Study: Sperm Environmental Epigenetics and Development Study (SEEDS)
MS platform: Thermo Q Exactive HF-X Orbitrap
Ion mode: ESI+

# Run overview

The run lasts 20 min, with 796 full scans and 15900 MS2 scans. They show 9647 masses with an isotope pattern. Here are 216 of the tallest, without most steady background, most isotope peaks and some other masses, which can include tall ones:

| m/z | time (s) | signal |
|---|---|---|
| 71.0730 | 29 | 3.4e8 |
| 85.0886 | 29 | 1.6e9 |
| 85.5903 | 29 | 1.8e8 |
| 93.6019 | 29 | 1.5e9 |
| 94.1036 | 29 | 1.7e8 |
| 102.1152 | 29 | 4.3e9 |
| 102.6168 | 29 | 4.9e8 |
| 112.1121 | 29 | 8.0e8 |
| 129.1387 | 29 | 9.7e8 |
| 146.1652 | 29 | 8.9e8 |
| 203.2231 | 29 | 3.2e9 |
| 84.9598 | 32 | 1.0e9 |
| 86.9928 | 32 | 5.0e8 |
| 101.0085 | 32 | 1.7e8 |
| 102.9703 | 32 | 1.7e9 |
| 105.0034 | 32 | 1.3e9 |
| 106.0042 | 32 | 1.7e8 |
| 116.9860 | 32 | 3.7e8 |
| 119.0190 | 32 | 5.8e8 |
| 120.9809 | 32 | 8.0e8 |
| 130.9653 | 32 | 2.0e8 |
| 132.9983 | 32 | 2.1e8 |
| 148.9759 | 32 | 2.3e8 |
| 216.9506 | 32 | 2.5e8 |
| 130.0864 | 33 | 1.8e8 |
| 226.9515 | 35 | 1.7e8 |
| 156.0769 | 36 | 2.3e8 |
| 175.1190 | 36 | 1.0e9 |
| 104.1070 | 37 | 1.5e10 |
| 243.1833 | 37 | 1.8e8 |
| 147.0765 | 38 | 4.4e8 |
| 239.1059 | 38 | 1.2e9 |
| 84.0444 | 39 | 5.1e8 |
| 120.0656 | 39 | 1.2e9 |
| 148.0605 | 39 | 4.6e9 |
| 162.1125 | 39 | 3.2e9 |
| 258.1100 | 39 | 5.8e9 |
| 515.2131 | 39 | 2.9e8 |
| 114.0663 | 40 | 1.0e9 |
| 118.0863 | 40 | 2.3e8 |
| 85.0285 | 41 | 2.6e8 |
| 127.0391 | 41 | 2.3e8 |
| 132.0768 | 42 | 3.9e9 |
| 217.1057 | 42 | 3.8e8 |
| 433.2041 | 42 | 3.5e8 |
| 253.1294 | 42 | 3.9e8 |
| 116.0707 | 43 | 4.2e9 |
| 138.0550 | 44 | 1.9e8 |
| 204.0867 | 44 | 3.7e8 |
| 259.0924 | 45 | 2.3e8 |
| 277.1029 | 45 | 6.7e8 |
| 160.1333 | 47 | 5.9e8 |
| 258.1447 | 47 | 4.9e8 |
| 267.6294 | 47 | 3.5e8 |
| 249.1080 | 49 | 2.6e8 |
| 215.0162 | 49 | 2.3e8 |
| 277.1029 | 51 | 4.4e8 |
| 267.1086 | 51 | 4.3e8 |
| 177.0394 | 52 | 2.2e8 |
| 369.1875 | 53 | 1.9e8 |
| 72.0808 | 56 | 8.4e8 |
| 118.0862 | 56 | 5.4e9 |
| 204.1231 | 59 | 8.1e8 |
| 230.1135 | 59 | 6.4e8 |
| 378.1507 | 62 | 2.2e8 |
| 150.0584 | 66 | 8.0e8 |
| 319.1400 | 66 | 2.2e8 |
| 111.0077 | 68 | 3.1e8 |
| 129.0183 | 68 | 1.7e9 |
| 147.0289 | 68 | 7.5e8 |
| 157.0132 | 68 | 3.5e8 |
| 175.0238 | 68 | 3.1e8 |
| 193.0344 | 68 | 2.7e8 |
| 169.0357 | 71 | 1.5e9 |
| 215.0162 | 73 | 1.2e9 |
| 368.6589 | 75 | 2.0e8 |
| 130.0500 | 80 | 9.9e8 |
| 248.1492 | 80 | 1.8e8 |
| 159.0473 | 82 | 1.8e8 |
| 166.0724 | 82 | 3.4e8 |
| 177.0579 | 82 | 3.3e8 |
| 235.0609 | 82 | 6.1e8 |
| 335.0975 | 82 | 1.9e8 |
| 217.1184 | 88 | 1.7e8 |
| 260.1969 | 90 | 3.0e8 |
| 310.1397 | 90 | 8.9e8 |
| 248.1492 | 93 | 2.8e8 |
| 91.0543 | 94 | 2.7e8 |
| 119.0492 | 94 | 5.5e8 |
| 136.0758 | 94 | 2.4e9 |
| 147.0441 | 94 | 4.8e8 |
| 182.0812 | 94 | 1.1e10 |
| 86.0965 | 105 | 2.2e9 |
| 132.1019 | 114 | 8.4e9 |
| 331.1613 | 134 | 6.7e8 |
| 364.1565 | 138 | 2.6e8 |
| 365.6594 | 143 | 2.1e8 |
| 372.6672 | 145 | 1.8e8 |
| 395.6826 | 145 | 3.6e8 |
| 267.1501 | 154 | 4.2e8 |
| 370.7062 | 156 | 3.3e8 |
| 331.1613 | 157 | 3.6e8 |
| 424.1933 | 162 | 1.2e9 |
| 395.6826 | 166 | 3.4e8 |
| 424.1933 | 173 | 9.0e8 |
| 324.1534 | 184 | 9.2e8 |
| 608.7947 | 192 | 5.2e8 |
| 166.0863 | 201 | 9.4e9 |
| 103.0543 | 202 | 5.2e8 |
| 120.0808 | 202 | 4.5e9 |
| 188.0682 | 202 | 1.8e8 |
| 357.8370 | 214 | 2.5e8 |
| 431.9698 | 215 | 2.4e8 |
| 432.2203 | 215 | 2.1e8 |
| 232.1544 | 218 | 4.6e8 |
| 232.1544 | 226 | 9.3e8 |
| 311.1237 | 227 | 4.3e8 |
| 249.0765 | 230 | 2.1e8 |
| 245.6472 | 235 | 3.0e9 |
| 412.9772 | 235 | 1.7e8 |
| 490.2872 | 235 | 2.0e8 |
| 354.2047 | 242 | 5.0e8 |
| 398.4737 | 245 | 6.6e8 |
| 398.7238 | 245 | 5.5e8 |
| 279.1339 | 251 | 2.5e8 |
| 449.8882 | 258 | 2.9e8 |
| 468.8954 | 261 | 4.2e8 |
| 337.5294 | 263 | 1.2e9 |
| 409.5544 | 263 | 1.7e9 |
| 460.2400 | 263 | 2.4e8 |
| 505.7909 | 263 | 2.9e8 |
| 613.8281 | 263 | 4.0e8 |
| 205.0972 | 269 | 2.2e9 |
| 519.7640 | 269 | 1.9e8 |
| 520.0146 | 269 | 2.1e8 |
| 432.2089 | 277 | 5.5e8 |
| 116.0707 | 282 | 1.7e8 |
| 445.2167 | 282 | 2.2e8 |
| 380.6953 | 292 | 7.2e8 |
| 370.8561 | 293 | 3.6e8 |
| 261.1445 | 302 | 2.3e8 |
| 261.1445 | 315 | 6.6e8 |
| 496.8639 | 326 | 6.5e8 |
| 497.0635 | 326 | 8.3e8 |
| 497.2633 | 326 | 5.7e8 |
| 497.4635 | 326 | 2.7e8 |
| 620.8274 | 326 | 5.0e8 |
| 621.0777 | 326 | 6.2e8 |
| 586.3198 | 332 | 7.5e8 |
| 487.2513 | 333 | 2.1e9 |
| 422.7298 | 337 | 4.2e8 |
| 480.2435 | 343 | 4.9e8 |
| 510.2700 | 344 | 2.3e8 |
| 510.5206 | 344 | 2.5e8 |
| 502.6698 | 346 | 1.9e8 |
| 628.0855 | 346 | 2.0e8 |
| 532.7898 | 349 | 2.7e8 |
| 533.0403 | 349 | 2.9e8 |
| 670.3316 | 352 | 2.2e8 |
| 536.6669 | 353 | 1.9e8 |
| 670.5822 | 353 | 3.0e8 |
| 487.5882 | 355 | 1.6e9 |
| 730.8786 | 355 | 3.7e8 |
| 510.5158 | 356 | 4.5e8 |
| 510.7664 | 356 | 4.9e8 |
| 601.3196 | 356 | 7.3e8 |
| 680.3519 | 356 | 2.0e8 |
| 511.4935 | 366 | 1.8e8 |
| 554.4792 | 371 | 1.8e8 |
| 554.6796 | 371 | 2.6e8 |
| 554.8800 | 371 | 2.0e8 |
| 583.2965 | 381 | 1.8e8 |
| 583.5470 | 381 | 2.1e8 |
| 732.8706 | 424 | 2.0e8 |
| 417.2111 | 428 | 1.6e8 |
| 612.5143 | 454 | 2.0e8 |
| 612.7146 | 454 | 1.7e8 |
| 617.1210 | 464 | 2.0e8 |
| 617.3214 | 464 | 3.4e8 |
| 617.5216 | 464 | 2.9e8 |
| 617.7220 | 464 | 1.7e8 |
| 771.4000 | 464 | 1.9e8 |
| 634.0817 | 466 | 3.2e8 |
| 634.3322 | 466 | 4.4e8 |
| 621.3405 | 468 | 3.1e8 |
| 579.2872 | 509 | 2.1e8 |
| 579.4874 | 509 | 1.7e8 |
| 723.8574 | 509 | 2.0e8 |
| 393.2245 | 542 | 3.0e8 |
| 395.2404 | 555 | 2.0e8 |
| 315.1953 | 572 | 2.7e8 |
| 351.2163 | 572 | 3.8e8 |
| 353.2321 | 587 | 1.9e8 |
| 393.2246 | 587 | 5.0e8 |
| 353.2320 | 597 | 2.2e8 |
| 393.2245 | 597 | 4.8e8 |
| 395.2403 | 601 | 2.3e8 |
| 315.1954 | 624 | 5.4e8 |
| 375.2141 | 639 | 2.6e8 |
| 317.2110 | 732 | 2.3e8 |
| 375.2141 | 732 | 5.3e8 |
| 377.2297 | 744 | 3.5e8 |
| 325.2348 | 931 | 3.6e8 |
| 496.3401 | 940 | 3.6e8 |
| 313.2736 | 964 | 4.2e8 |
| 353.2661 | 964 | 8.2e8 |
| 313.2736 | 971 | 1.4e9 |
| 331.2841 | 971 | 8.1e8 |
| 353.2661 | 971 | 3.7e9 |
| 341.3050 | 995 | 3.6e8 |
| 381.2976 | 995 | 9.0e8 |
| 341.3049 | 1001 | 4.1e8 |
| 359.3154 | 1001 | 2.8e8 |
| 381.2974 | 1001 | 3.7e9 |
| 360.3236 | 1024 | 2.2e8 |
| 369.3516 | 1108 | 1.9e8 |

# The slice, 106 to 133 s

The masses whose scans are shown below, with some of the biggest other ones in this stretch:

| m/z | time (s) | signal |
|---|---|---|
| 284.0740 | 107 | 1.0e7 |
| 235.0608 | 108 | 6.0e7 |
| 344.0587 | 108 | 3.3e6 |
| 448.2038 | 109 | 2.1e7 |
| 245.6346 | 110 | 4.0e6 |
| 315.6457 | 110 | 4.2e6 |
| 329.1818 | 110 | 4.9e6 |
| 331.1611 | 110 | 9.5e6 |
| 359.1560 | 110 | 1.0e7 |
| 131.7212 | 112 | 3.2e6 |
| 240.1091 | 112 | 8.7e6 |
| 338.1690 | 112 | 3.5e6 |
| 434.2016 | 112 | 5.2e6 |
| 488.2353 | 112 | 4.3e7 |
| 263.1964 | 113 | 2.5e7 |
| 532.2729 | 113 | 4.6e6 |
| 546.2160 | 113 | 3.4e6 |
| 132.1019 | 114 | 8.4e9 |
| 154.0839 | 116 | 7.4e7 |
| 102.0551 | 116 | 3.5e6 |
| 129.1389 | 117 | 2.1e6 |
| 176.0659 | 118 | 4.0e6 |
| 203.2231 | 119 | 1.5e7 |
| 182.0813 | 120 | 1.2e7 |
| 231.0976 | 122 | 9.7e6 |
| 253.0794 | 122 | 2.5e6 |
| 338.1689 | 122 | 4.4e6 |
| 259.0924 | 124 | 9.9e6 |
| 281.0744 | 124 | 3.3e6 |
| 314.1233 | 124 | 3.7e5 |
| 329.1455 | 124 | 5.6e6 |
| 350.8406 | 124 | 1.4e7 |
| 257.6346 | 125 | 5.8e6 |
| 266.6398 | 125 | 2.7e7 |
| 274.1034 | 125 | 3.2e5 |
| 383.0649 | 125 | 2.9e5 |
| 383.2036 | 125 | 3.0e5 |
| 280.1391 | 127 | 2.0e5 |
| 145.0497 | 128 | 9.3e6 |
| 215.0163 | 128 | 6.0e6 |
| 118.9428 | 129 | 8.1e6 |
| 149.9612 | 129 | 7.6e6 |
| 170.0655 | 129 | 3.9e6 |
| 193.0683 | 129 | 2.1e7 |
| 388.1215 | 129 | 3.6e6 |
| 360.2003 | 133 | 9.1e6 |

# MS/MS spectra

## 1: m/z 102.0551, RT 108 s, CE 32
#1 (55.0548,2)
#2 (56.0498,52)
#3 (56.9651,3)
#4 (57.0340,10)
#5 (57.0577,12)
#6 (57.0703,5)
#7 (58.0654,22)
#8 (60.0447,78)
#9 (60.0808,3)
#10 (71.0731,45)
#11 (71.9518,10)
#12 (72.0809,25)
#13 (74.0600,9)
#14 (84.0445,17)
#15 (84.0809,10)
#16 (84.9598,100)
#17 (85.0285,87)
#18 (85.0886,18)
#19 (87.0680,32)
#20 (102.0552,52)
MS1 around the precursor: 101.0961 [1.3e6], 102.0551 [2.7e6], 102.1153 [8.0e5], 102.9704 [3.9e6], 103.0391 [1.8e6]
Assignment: Mass differences fit NH3 to 85.0285, C2H2O to 60.0447, CO2 to 58.0654, CH2O2 to 56.0498. The ion is C4H8NO2+.

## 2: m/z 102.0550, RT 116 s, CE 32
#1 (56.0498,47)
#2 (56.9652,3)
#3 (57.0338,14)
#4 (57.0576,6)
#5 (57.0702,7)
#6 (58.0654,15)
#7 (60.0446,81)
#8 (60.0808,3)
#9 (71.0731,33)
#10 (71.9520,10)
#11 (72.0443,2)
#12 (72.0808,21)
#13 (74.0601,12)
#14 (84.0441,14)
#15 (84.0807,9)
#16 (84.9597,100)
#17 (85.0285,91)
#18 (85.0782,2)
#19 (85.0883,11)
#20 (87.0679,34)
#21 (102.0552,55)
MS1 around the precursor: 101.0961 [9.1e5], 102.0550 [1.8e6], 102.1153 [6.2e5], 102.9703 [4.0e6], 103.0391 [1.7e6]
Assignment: Mass differences fit NH3 to 85.0285, C2H2O to 60.0446, CO2 to 58.0654, CH2O2 to 56.0498. Fragments: 85.0285 C4H5O2+, 60.0446 C2H6NO+, 56.0498 C3H6N+. The ion is C4H8NO2+.

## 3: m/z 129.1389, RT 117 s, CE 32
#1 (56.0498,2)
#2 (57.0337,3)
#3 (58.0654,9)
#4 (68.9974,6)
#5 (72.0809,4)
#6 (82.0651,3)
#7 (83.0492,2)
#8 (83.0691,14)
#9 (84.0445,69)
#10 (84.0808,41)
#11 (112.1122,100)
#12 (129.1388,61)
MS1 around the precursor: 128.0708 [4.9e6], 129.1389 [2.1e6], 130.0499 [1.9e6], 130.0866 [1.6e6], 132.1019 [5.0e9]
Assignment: The ion is C7H17N2+. May be an in-source fragment.

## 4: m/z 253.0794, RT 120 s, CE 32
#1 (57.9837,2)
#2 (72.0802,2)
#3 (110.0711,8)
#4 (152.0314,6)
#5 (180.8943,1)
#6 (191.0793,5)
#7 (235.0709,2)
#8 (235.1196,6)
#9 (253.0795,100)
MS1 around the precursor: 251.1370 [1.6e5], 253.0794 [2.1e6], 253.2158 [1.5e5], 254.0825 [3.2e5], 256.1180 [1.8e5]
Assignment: The ion is C9H14N2NaO5+. Another ion of the same compound would help confirm this.

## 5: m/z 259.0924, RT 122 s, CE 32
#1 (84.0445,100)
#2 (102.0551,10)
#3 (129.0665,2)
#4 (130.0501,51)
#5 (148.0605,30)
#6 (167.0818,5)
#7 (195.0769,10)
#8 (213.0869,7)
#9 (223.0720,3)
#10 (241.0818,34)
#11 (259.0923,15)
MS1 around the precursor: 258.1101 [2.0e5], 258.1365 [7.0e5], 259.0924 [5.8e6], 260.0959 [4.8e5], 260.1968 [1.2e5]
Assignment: The ion is C10H15N2O6+.

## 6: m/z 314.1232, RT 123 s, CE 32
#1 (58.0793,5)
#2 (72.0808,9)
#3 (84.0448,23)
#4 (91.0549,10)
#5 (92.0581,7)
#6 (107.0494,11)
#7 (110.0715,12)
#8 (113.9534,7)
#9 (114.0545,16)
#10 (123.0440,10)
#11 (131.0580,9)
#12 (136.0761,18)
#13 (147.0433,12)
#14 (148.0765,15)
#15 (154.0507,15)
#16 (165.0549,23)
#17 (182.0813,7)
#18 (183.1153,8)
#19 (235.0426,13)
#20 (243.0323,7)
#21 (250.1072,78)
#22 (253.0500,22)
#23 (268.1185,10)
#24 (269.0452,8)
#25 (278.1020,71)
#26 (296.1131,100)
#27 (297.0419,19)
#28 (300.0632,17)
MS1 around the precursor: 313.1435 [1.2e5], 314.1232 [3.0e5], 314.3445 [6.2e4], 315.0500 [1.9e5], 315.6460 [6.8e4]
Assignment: Fragment formulas: 296.1131 C14H18NO6+, 278.1020 C14H16NO5+, 250.1072 C13H16NO4+, 165.0549 C9H9O3+, 136.0761 C8H10NO+, 84.0448 C4H6NO+. Likely formula C14H19NO7 ([M+H]+, ion C14H20NO7+).
Candidates for C14H19NO7 [M+H]+, with the chance of each:
- 10% O=C(O)C(Cc1ccc(O)cc1)NCC1(O)OCC(O)C1O (in silico)
- 7% O=C(O)C(Cc1ccc(O)cc1)NCC(=O)C(O)C(O)CO (in silico)
- 83% not listed

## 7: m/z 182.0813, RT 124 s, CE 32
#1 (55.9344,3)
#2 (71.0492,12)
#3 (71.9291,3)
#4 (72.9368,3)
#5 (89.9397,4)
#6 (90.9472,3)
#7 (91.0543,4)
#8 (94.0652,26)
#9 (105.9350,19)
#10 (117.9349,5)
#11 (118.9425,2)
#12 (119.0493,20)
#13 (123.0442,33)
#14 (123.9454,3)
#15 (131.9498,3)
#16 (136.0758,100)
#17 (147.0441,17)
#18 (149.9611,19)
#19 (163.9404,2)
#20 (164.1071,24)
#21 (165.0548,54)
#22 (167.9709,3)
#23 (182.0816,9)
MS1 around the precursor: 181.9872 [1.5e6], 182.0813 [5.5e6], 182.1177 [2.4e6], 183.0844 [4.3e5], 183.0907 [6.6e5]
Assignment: Formula C9H11NO3, ion [M+H]+. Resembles Tyrosine (c1(CC(N)C(=O)O)ccc(O)cc1) but not peak for peak; possibly an isomer.

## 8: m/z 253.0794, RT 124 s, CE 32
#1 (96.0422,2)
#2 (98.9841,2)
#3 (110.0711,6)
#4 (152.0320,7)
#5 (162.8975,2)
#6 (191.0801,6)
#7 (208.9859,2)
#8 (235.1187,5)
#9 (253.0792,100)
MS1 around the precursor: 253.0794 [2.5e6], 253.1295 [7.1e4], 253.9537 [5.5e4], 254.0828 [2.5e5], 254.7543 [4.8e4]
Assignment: The ion is C9H14N2NaO5+. Another ion of the same compound would help confirm this.

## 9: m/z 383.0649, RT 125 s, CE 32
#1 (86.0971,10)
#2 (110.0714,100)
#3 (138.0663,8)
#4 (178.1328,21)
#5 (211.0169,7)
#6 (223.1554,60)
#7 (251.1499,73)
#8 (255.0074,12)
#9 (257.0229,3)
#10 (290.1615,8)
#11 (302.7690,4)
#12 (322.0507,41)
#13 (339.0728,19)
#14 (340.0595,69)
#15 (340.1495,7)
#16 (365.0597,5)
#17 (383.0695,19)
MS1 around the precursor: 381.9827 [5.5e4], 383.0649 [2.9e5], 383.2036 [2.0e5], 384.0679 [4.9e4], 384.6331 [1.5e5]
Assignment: Mass differences fit HNCO to 340.0595. Small ions: 138.0663 C6H8N3O+, 110.0714 C5H8N3+, 86.0971 C5H12N+.

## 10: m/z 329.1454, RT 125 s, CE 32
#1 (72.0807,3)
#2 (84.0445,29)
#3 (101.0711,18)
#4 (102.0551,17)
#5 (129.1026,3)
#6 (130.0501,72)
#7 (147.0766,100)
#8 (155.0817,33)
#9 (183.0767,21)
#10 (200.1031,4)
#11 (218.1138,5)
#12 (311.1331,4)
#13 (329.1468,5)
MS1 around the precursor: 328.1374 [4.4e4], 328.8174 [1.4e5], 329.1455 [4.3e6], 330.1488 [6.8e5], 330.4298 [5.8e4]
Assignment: The ion is C13H21N4O6+. Class: Polypeptides.
Candidates, with the chance of each:
- 8% CC(NC(=O)C1CCC(=O)N1)C(=O)NC(CCC(N)=O)C(=O)O as [M+H]+ (in silico)
- 7% Glu-Ala-Gln, CC(NC(=O)C(N)CCC(=O)O)C(=O)NC(CCC(N)=O)C(=O)O as [M+H-H2O]+
- 85% not listed

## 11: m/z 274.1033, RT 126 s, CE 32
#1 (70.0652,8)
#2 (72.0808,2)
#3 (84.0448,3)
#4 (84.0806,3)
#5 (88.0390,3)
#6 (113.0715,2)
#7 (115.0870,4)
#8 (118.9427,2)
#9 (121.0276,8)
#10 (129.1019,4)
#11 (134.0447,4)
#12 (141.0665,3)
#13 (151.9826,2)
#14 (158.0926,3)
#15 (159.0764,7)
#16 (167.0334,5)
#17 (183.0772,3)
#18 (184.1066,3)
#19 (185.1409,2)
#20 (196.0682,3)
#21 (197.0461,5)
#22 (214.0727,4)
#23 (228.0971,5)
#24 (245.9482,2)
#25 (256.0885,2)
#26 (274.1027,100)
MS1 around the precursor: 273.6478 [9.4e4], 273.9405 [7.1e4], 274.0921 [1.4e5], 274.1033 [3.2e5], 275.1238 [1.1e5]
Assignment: The ion is C10H16N3O6+.

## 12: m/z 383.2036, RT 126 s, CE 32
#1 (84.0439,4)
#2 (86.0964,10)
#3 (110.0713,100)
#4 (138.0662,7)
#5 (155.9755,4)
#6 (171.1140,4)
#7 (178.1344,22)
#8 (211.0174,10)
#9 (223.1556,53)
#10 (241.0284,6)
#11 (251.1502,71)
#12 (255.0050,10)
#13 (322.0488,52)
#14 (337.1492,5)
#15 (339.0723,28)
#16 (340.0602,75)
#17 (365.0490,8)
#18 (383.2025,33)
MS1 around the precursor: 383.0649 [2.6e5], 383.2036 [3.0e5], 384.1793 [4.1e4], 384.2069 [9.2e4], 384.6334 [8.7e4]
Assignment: Small ions: 138.0662 C6H8N3O+, 110.0713 C5H8N3+, 86.0964 C5H12N+.

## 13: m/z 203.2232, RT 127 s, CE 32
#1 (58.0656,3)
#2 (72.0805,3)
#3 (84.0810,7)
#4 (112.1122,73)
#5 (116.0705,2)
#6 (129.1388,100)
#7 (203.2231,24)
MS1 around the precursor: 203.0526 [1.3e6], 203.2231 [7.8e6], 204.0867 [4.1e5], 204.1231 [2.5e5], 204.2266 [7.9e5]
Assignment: Level 2: Spermine | C10H26N4 | [M+H]+ | NCCCNCCCCNCCCN

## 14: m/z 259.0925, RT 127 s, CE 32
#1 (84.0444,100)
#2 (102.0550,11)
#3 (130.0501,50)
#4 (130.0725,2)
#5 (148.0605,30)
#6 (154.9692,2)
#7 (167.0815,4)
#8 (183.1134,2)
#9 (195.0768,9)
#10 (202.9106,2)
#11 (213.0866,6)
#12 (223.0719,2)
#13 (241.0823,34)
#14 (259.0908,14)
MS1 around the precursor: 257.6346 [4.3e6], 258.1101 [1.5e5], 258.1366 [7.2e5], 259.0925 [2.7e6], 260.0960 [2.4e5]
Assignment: The ion is C10H15N2O6+.

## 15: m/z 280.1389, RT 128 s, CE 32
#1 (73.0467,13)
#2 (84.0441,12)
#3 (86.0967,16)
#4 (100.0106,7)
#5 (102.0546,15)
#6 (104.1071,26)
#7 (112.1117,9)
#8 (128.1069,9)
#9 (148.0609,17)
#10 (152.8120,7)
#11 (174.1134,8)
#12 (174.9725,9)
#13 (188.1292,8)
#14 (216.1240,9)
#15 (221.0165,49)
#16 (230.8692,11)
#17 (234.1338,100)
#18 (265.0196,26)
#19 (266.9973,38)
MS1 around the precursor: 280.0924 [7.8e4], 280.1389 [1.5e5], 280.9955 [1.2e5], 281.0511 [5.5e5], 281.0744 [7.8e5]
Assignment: Mass differences fit CH2O2 to 234.1338. Small ions: 148.0609 C5H10NO4+, 104.1071 C5H14NO+, 102.0546 C4H8NO2+, 86.0967 C5H12N+, 84.0441 C4H6NO+. The spectrum may be mixed.

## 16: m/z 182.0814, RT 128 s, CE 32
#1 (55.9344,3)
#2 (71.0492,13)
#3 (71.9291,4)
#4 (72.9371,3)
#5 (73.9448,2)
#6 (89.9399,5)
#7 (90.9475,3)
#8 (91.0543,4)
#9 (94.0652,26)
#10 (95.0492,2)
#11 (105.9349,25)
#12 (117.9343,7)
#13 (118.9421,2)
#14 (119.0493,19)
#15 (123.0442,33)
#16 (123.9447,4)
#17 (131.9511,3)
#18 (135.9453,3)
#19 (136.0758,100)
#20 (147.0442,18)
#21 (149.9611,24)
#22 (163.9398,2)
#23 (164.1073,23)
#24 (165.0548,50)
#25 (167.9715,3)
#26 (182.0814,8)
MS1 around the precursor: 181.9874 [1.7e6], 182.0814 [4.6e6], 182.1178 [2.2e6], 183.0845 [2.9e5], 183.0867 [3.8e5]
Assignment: Losses: H3N (ammonia) to 165.0548, CH2O2 (formic acid (or H2O + CO)) to 136.0758. Marker ions: 136.0758 tyrosine immonium. Formula C9H11NO3, ion [M+H]+. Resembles Tyrosine (NC(Cc1ccc(O)cc1)C(=O)O) but not peak for peak; possibly an isomer.

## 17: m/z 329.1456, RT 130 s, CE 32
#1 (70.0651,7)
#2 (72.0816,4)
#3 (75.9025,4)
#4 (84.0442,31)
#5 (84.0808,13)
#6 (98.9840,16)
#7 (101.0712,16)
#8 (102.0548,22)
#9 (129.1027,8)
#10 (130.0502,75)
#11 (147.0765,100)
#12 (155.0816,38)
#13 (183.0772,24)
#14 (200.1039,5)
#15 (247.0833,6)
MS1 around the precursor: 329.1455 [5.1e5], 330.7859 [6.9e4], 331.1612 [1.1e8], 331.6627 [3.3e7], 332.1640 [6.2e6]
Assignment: Fragments: 155.0816 C7H11N2O2+, 147.0765 C5H11N2O3+, 130.0502 C5H8NO3+, 84.0442 C4H6NO+. The ion is C13H21N4O6+. Class: Polypeptides.
Candidates, with the chance of each:
- 8% CC(NC(=O)C1CCC(=O)N1)C(=O)NC(CCC(N)=O)C(=O)O as [M+H]+ (in silico)
- 7% Glu-Ala-Gln, CC(NC(=O)C(N)CCC(=O)O)C(=O)NC(CCC(N)=O)C(=O)O as [M+H-H2O]+
- 85% not listed

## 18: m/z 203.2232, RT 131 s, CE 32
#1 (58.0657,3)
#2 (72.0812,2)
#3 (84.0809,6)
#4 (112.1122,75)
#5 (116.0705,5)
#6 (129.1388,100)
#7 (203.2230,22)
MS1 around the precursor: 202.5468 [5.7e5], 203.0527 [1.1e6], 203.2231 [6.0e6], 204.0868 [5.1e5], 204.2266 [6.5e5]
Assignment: C10H26N4, seen as [M+H]+. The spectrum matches Spermine, C(CN)CNCCCCNCCCN (MSI level 2). Regioisomers cannot be ruled out by MS2.

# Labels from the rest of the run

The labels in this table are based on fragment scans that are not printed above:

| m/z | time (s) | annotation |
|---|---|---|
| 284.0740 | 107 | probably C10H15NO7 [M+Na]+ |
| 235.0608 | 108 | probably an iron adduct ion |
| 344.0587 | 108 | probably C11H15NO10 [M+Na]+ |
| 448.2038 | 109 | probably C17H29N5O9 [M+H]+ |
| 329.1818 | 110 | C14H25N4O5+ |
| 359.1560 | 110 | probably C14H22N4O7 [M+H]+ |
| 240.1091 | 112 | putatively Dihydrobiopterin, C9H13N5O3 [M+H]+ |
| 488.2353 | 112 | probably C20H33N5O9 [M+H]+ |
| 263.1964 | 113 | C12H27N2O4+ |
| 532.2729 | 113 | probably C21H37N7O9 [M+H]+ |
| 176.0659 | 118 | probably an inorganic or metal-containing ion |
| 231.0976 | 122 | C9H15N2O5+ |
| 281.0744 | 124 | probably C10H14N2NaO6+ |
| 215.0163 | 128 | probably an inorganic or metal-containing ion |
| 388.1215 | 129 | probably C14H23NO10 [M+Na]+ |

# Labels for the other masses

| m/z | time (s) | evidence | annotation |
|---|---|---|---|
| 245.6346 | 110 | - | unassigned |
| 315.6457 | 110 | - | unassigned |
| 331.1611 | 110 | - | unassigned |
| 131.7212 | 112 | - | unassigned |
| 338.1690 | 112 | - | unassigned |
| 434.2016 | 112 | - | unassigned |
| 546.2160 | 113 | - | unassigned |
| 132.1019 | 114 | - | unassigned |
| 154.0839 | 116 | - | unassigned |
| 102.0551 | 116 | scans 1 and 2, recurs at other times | C4H8NO2+ (perhaps background, or a peak's tail) |
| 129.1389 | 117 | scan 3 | C7H17N2+ |
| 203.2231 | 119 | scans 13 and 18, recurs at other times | putatively Spermine, C10H26N4 [M+H]+ (perhaps background, or a peak's tail) |
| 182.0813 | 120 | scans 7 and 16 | tentatively Tyrosine or an isomer, C9H11NO3 [M+H]+ |
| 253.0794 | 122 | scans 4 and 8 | probably C9H14N2NaO5+ |
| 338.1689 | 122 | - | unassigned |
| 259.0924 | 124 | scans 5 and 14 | C10H15N2O6+ |
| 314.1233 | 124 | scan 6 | probably C14H19NO7 [M+H]+ |
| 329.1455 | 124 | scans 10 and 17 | C13H21N4O6+ |
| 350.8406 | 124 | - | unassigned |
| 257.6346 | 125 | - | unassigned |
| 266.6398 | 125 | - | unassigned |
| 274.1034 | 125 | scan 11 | C10H16N3O6+ |
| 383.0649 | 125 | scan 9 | unassigned |
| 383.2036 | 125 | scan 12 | unassigned |
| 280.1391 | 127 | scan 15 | unassigned |
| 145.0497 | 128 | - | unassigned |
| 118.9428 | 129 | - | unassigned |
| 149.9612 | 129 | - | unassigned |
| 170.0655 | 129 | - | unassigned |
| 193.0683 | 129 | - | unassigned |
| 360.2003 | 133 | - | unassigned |